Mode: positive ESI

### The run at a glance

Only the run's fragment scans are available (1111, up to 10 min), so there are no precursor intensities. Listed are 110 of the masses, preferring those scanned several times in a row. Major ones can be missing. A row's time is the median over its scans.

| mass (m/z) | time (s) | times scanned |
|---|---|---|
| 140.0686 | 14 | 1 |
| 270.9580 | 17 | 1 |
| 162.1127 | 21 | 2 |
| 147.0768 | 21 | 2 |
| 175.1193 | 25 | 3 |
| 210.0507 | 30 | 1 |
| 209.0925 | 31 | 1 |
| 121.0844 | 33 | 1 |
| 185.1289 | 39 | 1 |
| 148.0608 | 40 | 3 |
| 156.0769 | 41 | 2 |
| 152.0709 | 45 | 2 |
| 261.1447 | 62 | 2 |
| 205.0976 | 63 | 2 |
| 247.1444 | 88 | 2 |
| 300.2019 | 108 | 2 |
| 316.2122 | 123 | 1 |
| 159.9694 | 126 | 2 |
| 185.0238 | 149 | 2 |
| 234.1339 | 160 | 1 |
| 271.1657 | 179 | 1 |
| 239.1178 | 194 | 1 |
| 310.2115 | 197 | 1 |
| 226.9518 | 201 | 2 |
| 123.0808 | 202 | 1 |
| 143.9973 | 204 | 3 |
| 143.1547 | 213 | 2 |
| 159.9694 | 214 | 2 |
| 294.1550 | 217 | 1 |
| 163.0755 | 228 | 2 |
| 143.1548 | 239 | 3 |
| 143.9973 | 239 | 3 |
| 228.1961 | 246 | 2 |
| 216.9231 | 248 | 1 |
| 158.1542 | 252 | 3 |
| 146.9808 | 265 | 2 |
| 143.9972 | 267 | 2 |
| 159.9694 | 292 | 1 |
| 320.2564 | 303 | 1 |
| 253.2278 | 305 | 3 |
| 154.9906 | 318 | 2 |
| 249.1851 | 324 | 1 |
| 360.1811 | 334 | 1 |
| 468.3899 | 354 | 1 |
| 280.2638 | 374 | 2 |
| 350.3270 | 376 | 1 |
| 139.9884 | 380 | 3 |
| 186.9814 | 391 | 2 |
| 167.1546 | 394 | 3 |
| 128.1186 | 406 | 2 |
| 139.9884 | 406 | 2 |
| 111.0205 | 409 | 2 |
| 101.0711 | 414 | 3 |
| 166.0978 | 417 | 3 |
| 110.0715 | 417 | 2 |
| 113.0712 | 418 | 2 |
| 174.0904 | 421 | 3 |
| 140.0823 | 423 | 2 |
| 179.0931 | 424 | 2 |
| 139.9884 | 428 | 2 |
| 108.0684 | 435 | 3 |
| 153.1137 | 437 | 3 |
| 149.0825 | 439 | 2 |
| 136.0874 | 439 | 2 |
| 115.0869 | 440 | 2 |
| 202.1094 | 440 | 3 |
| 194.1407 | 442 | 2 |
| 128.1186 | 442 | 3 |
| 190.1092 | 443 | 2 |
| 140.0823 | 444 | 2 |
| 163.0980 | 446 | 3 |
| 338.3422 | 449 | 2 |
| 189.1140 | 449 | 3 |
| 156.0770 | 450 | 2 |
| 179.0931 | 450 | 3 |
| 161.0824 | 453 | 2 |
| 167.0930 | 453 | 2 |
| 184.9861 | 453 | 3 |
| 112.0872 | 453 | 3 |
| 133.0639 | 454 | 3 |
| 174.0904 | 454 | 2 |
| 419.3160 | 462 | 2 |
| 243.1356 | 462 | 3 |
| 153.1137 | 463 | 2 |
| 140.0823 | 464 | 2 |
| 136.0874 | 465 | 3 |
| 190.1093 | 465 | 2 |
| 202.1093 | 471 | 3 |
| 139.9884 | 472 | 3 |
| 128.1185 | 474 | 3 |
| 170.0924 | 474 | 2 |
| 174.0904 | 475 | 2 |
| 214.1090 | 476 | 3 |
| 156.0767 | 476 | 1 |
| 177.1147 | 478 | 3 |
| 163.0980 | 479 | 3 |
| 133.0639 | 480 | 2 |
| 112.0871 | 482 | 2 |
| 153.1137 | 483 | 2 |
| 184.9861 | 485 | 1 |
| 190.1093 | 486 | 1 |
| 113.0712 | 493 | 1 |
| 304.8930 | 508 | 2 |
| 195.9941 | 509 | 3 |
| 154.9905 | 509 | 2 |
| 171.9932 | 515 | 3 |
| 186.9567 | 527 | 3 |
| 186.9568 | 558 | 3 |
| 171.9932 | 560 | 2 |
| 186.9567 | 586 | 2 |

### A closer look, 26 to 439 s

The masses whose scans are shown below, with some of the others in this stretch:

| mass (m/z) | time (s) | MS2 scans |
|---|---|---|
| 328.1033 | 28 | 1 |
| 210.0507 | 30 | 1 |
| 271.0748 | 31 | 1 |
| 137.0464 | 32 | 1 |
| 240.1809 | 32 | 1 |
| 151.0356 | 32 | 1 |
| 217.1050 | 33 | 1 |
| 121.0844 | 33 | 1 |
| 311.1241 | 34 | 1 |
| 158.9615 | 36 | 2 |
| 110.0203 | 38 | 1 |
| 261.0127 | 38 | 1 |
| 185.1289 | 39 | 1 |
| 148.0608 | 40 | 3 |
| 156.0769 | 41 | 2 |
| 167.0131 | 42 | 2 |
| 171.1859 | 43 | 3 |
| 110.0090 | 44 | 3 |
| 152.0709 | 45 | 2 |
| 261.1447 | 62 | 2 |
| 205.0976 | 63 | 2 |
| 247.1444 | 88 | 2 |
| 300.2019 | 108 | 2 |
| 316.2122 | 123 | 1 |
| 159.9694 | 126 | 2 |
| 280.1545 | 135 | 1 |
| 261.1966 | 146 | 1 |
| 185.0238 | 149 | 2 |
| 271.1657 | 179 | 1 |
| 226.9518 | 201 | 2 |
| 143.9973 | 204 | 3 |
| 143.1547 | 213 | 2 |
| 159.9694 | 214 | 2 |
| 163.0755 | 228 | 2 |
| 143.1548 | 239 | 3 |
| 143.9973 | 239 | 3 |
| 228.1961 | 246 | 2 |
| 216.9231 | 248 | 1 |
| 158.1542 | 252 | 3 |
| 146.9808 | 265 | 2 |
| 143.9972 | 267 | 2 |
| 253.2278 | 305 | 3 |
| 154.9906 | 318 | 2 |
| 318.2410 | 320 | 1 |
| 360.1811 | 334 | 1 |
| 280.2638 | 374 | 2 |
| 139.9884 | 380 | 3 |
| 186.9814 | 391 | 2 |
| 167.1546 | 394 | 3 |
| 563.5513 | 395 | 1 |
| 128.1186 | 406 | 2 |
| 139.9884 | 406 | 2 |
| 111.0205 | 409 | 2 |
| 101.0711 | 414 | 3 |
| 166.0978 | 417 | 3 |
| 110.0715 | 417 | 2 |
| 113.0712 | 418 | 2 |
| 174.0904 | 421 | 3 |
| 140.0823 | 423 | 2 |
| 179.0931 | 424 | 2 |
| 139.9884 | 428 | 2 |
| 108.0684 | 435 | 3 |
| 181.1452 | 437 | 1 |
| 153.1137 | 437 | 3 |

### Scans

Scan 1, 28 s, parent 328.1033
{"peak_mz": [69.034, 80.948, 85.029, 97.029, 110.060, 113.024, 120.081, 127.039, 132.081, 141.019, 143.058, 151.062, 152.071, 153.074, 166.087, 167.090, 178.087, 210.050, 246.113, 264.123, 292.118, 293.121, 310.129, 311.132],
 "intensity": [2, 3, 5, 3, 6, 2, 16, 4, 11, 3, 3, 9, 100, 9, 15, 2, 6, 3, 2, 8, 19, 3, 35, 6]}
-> [M+H]+ of C14H17NO8; a weak lead is Acetaminophen glucuronide, CC(=O)Nc1ccc(OC2OC(C(=O)O)C(O)C(O)C2O)cc1 or something close to it. Estimated probability 0.59.
Peak assignments:
  85.029 = C4H5O2+
  110.060 = C6H8NO+
  120.081 = C8H10N+
  132.081 = C9H10N+
  152.071 = C8H10NO2+
  166.087 = C9H12NO2+
  178.087 = C10H12NO2+

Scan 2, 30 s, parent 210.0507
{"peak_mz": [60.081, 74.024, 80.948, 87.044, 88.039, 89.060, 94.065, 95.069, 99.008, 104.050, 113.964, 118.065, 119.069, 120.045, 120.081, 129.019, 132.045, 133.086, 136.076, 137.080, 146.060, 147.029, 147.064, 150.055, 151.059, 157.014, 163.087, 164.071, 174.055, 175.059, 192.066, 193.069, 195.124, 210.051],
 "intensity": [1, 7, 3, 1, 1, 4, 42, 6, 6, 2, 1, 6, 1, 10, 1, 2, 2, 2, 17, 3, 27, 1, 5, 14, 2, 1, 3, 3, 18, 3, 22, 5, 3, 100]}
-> Small ions: 99.008 C4H3O3+, 74.024 C2H4NO2+. No formula scored well. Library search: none.

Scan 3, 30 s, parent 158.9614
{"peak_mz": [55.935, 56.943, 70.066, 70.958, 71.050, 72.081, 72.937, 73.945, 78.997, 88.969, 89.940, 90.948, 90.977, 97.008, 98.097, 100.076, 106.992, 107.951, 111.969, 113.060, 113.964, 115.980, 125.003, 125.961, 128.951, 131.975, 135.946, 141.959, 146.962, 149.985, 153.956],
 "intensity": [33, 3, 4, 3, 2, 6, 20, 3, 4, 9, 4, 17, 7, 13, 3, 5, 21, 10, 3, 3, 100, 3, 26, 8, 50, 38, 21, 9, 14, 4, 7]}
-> Likely salt cluster ion. Estimated probability 0.80.

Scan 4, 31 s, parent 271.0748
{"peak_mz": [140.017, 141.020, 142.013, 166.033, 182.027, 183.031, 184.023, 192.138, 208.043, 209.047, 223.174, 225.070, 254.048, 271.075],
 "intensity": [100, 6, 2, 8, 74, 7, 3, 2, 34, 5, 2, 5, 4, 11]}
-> Likely 3-(Cystein-S-yl)paracetamol, CC(=O)Nc1ccc(O)c(SCC(N)C(=O)O)c1 (C11H14N2O4S, [M+H]+). Estimated probability 0.76. Class: Carboxylic acids and derivatives.
Peak assignments:
  140.017 = C6H6NOS+
  166.033 = C8H8NOS+
  182.027 = C8H8NO2S+ (piece *Sc1cc(NC(C)=O)ccc1O)
  208.043 = C10H10NO2S+ (CH5NO2 lost)
  225.070 = C10H13N2O2S+ (CH2O2 lost)
  271.075 = C11H15N2O4S+ precursor
Ranked candidates for C11H14N2O4S [M+H]+:
  3-(Cystein-S-yl)paracetamol, CC(=O)Nc1ccc(O)c(SCC(N)C(=O)O)c1, p=76%
  something else, p=24%

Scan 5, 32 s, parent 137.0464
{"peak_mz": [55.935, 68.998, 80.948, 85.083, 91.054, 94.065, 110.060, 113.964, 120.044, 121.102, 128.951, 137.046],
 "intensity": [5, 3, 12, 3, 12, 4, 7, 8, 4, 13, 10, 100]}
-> Composition C5H5N4O+; not identified further. A better scan would help confirm this.

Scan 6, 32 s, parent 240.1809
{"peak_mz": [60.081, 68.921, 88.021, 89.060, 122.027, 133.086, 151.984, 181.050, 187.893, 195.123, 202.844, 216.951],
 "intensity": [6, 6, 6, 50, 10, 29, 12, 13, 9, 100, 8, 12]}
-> Tentatively 3,6,9,12-Tetraoxatetradecan-1-ol, CCOCCOCCOCCOCCO (C10H22O5, [M+NH4]+). Estimated probability 0.61.
Peak assignments:
  89.060 = C4H9O2+
  195.123 = C8H19O5+ (C2H7N lost)
Ranked candidates for C10H22O5 [M+NH4]+:
  3,6,9,12-Tetraoxatetradecan-1-ol, CCOCCOCCOCCOCCO, p=61%
  something else, p=39%

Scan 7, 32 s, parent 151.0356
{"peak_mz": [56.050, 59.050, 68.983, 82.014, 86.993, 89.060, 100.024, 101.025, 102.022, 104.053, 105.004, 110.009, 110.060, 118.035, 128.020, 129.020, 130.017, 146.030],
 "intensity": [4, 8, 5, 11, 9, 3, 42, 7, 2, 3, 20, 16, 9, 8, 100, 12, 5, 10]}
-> Likely magnesium adduct ion: MgC5H7N2O2+. Estimated probability 0.79.

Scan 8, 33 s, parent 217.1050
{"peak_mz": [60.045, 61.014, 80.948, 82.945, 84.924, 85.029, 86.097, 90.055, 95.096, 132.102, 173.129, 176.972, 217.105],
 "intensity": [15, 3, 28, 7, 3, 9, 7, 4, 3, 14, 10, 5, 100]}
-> Small ions: 86.097 C5H12N+, 60.045 C2H6NO+. No formula scored well. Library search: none.

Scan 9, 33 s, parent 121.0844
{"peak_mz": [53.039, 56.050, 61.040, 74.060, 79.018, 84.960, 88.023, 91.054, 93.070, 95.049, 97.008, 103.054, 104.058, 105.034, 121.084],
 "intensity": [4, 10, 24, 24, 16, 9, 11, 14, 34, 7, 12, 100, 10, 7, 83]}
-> Composition C8H10N+; not identified further. What was isolated is the M+1 isotope of that ion. Estimated probability 0.98.

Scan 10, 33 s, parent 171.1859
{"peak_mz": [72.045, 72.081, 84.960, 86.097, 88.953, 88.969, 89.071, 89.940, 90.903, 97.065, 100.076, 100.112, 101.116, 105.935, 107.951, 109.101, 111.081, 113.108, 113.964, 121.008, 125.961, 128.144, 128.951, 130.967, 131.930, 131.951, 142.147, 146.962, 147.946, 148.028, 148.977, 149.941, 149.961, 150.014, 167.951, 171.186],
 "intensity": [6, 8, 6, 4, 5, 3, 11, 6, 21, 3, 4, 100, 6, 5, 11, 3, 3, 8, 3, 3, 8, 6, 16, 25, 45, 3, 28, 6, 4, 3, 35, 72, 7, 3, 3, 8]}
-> Ion C10H23N2+, likely [M+H]+ of C10H22N2; structure open. Some main peaks are unassigned, so the spectrum may be mixed.

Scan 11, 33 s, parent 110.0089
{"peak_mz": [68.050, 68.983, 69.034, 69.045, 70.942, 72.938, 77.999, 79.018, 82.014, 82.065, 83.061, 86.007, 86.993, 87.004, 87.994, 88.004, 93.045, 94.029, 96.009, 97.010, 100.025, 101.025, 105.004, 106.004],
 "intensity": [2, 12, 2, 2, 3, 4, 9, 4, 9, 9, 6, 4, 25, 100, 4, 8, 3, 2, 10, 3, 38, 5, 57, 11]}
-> Likely magnesium adduct ion: MgC3H4NO2+. Estimated probability 0.96.

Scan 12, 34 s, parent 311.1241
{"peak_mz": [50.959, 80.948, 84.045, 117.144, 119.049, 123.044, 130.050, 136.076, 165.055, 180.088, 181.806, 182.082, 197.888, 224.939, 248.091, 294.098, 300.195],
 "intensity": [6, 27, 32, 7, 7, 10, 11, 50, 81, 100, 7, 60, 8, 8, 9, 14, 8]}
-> Best structure, with high confidence: Glutamyltyrosine, NC(CCC(=O)NC(Cc1ccc(O)cc1)C(=O)O)C(=O)O (C14H18N2O6, [M+H]+). Estimated probability 0.90. Class: Carboxylic acids and derivatives.
Peak assignments:
  84.045 = C4H6NO+
  119.049 = C8H7O+
  123.044 = C7H7O2+
  130.050 = C5H8NO3+ (piece *C(=O)CCC(N)C(=O)O)
  136.076 = C8H10NO+ tyrosine immonium
  165.055 = C9H9O3+ (piece *C(Cc1ccc(O)cc1)C(=O)O)
  182.082 = C9H12NO3+ (piece *NC(Cc1ccc(O)cc1)C(=O)O)
  248.091 = C13H14NO4+ (CH5NO2 lost)
  294.098 = C14H16NO6+ (NH3 lost)
Ranked candidates for C14H18N2O6 [M+H]+:
  Glutamyltyrosine, NC(CCC(=O)NC(Cc1ccc(O)cc1)C(=O)O)C(=O)O, p=90%
  something else, p=10%

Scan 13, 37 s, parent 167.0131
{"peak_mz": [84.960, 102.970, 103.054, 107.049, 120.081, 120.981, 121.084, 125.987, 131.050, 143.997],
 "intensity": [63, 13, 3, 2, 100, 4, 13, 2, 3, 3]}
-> Likely calcium adduct ion: CaC5H7N2O2+. A better scan would help confirm this. Estimated probability 0.84.

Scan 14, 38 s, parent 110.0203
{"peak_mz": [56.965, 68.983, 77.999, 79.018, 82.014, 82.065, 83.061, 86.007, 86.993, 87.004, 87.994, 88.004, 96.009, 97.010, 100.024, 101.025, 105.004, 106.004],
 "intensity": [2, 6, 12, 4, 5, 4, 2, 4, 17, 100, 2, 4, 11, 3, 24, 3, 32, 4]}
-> Likely inorganic or metal-containing ion. Estimated probability 0.65.

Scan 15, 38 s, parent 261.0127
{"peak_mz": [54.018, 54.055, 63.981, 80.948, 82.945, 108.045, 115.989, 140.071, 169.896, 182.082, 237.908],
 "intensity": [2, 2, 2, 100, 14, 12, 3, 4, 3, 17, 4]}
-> Likely inorganic or metal-containing ion. Estimated probability 0.80.

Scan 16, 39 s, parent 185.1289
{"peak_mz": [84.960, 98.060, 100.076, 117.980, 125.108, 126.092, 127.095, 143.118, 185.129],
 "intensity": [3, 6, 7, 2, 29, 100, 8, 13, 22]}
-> Ion C9H17N2O2+, likely [M+H]+ of C9H16N2O2; structure open. Estimated probability 0.88.
Peak assignments:
  98.060 = C5H8NO+ (C4H9NO lost)
  100.076 = C5H10NO+ (C4H7NO lost)
  125.108 = C7H13N2+ (C2H4O2 lost)
  126.092 = C7H12NO+ (C2H5NO lost)
  143.118 = C7H15N2O+ (C2H2O lost)
  185.129 = C9H17N2O2+ precursor
Ranked candidates for C9H16N2O2 [M+H]+:
  N-[3-(2-oxopyrrolidin-1-yl)propyl]acetamide, CC(=O)NCCCN1CCCC1=O, p=44%
  something else, p=56%

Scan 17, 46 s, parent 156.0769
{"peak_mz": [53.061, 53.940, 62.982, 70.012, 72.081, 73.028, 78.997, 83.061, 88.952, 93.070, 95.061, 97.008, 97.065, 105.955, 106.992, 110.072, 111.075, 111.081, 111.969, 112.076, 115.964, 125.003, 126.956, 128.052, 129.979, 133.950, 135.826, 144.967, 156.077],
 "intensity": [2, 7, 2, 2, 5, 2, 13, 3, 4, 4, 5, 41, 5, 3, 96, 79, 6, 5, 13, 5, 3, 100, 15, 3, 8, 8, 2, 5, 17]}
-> Best structure, with high confidence: histidine, NC(Cc1c[nH]cn1)C(=O)O (C6H9N3O2, [M+H]+). Some main peaks are unassigned, so the spectrum may be mixed.

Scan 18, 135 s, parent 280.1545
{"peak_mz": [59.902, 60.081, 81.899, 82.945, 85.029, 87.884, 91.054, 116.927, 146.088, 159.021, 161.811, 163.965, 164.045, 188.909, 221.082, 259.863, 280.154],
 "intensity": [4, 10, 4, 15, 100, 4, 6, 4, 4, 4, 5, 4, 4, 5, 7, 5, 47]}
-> Ion formula probably C15H22NO4+. A better scan would help confirm this. Estimated probability 0.70.
Peak assignments:
  60.081 = C3H10N+
  85.029 = C4H5O2+
  91.054 = C7H7+
  221.082 = C12H13O4+ (C3H9N lost)
  280.154 = C15H22NO4+ precursor

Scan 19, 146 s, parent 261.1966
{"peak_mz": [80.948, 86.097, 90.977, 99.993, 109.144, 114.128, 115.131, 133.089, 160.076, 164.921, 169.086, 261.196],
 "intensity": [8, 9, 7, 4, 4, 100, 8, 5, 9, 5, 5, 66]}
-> Tentatively Ropinirole, CCCN(CCC)CCc1cccc2c1CC(=O)N2 (C16H24N2O, [M+H]+). Estimated probability 0.51.
Peak assignments:
  86.097 = C5H12N+
  114.128 = C7H16N+
  160.076 = C10H10NO+
  261.196 = C16H25N2O+ precursor
Ranked candidates for C16H24N2O [M+H]+:
  Ropinirole, CCCN(CCC)CCc1cccc2c1CC(=O)N2, p=51%
  1-[2-(dipropylamino)ethyl]indolizin-8-ol, CCCN(CCC)CCc1ccn2cccc(O)c12, p=9%
  CCC(C)C(C)NCCc1c[nH]c2ccc(O)cc12, p=9%
  4-HO-DPT, CCCN(CCC)CCc1c[nH]c2cccc(O)c12, p=4%
  4-HO-DiPT, CC(C)N(CCc1c[nH]c2cccc(O)c12)C(C)C, p=4%
  something else, p=23%

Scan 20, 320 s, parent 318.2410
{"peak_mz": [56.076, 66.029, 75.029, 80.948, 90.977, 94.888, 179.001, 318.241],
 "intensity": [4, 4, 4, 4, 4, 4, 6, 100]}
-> Composition C18H33NNaO2+; not identified further. This ion alone may not settle the call.

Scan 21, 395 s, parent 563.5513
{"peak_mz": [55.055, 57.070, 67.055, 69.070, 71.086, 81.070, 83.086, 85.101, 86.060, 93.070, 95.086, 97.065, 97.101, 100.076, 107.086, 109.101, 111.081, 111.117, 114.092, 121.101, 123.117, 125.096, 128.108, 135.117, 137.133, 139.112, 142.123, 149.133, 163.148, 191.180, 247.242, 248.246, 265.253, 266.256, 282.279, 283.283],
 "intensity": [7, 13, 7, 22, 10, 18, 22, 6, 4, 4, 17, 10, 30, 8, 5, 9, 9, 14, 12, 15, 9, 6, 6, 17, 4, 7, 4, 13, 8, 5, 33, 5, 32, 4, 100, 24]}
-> Ion formula probably C36H71N2O2+. A better scan would help confirm this. Estimated probability 0.87.
Peak assignments:
  55.055 = C4H7+
  57.070 = C4H9+
  67.055 = C5H7+
  69.070 = C5H9+
  71.086 = C5H11+
  81.070 = C6H9+
  83.086 = C6H11+
  85.101 = C6H13+
  95.086 = C7H11+
  97.065 = C6H9O+
  97.101 = C7H13+
  100.076 = C5H10NO+
  107.086 = C8H11+
  109.101 = C8H13+
  111.081 = C7H11O+
  111.117 = C8H15+
  114.092 = C6H12NO+
  121.101 = C9H13+
  123.117 = C9H15+
  125.096 = C8H13O+
  128.108 = C7H14NO+
  135.117 = C10H15+
  139.112 = C9H15O+
  142.123 = C8H16NO+
  149.133 = C11H17+
  163.148 = C12H19+
  191.180 = C14H23+
  247.242 = C18H31+
  265.253 = C18H33O+
  282.279 = C18H36NO+

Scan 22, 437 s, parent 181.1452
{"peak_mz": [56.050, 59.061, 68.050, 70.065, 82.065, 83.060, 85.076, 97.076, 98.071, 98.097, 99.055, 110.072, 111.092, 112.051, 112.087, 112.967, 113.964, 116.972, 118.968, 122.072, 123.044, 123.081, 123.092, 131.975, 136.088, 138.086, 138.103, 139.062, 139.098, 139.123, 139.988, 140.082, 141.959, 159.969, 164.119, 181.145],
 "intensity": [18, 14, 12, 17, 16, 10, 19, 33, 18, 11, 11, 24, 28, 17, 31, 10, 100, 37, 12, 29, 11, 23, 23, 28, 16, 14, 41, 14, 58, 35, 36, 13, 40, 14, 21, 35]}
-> Ion formula probably C9H17N4+. This spectrum alone may not be enough to confirm it. Estimated probability 0.83.
Peak assignments:
  56.050 = C3H6N+
  59.061 = C2H7N2+
  68.050 = C4H6N+
  70.065 = C4H8N+
  82.065 = C5H8N+ (C4H9N3 lost)
  83.060 = C4H7N2+ (C5H10N2 lost)
  85.076 = C4H9N2+ (C5H8N2 lost)
  97.076 = C5H9N2+ (C4H8N2 lost)
  98.071 = C4H8N3+ (C5H9N lost)
  98.097 = C6H12N+ (C3H5N3 lost)
  110.072 = C5H8N3+ (C4H9N lost)
  111.092 = C6H11N2+ (C3H6N2 lost)
  112.087 = C5H10N3+ (C4H7N lost)
  122.072 = C6H8N3+ (C3H9N lost)
  123.092 = C7H11N2+ (C2H6N2 lost)
  136.088 = C7H10N3+ (C2H7N lost)
  138.103 = C7H12N3+ (C2H5N lost)
  139.098 = C6H11N4+ (C3H6 lost)
  139.123 = C8H15N2+ (CH2N2 lost)
  164.119 = C9H14N3+ (NH3 lost)
  181.145 = C9H17N4+ precursor

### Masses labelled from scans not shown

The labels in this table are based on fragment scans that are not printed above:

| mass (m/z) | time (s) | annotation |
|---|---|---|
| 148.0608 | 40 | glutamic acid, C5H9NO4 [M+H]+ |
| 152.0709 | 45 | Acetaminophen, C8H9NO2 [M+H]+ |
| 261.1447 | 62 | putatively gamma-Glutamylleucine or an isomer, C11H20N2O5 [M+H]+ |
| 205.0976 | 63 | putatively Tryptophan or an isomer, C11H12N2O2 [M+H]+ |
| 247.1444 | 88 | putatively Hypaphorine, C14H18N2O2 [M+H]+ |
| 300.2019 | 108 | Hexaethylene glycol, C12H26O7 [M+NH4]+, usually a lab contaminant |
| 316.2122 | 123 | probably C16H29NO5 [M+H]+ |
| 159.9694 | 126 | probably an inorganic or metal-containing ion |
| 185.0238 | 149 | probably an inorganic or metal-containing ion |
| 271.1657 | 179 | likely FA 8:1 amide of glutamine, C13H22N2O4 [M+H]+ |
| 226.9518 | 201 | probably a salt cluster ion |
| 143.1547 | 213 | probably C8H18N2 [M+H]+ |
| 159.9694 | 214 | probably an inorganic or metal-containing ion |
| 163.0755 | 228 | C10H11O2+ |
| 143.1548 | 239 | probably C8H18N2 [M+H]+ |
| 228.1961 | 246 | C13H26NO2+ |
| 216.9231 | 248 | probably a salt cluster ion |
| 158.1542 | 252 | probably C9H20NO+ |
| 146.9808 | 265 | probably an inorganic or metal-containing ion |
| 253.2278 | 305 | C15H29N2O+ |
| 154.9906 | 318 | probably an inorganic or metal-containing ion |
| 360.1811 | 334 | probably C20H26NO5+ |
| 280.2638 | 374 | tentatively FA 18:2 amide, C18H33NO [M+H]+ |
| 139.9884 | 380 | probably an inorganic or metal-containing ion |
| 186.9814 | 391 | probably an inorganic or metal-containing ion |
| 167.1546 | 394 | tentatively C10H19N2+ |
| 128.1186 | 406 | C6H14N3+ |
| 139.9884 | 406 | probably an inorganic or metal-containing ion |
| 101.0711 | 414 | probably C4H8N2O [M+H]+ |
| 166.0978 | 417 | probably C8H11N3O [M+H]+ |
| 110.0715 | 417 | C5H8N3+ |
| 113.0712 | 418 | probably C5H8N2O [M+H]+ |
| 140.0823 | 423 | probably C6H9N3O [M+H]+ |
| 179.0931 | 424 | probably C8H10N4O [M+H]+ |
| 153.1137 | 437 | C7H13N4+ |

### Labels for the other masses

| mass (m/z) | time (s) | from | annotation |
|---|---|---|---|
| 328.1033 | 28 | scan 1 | tentatively Acetaminophen glucuronide or an isomer, C14H17NO8 [M+H]+ |
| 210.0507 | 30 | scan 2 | not assigned |
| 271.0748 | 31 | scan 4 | likely 3-(Cystein-S-yl)paracetamol, C11H14N2O4S [M+H]+ |
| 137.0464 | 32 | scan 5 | probably C5H5N4O+ |
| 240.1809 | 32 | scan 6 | tentatively 3,6,9,12-Tetraoxatetradecan-1-ol, C10H22O5 [M+NH4]+, usually a lab contaminant |
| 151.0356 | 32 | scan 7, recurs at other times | probably a magnesium adduct ion (perhaps background, or a peak's tail) |
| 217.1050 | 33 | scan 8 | not assigned |
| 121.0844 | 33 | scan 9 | perhaps an isotope peak of C8H10N+ |
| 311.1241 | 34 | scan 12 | Glutamyltyrosine, C14H18N2O6 [M+H]+ |
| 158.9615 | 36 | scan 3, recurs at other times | probably a salt cluster ion (perhaps background, or a peak's tail) |
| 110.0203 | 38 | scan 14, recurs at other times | probably an inorganic or metal-containing ion (perhaps background, or a peak's tail) |
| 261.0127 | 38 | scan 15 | probably an inorganic or metal-containing ion |
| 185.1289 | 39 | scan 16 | probably C9H16N2O2 [M+H]+ |
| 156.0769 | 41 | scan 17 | likely histidine, C6H9N3O2 [M+H]+ (the spectrum may be mixed) |
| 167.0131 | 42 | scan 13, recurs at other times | probably a calcium adduct ion (perhaps background, or a peak's tail) |
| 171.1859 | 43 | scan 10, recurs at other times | probably C10H22N2 [M+H]+ (the spectrum may be mixed) (perhaps background, or a peak's tail) |
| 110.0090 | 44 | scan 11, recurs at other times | probably a magnesium adduct ion (perhaps background, or a peak's tail) |
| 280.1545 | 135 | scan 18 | tentatively C15H22NO4+ |
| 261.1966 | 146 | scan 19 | tentatively Ropinirole, C16H24N2O [M+H]+ |
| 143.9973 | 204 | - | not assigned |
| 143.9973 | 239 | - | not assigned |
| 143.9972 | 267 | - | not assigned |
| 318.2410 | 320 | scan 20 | probably C18H33NNaO2+ |
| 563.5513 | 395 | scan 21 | tentatively C36H71N2O2+ |
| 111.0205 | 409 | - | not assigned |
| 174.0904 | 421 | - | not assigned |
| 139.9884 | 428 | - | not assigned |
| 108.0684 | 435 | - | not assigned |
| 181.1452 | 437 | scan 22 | tentatively C9H17N4+ |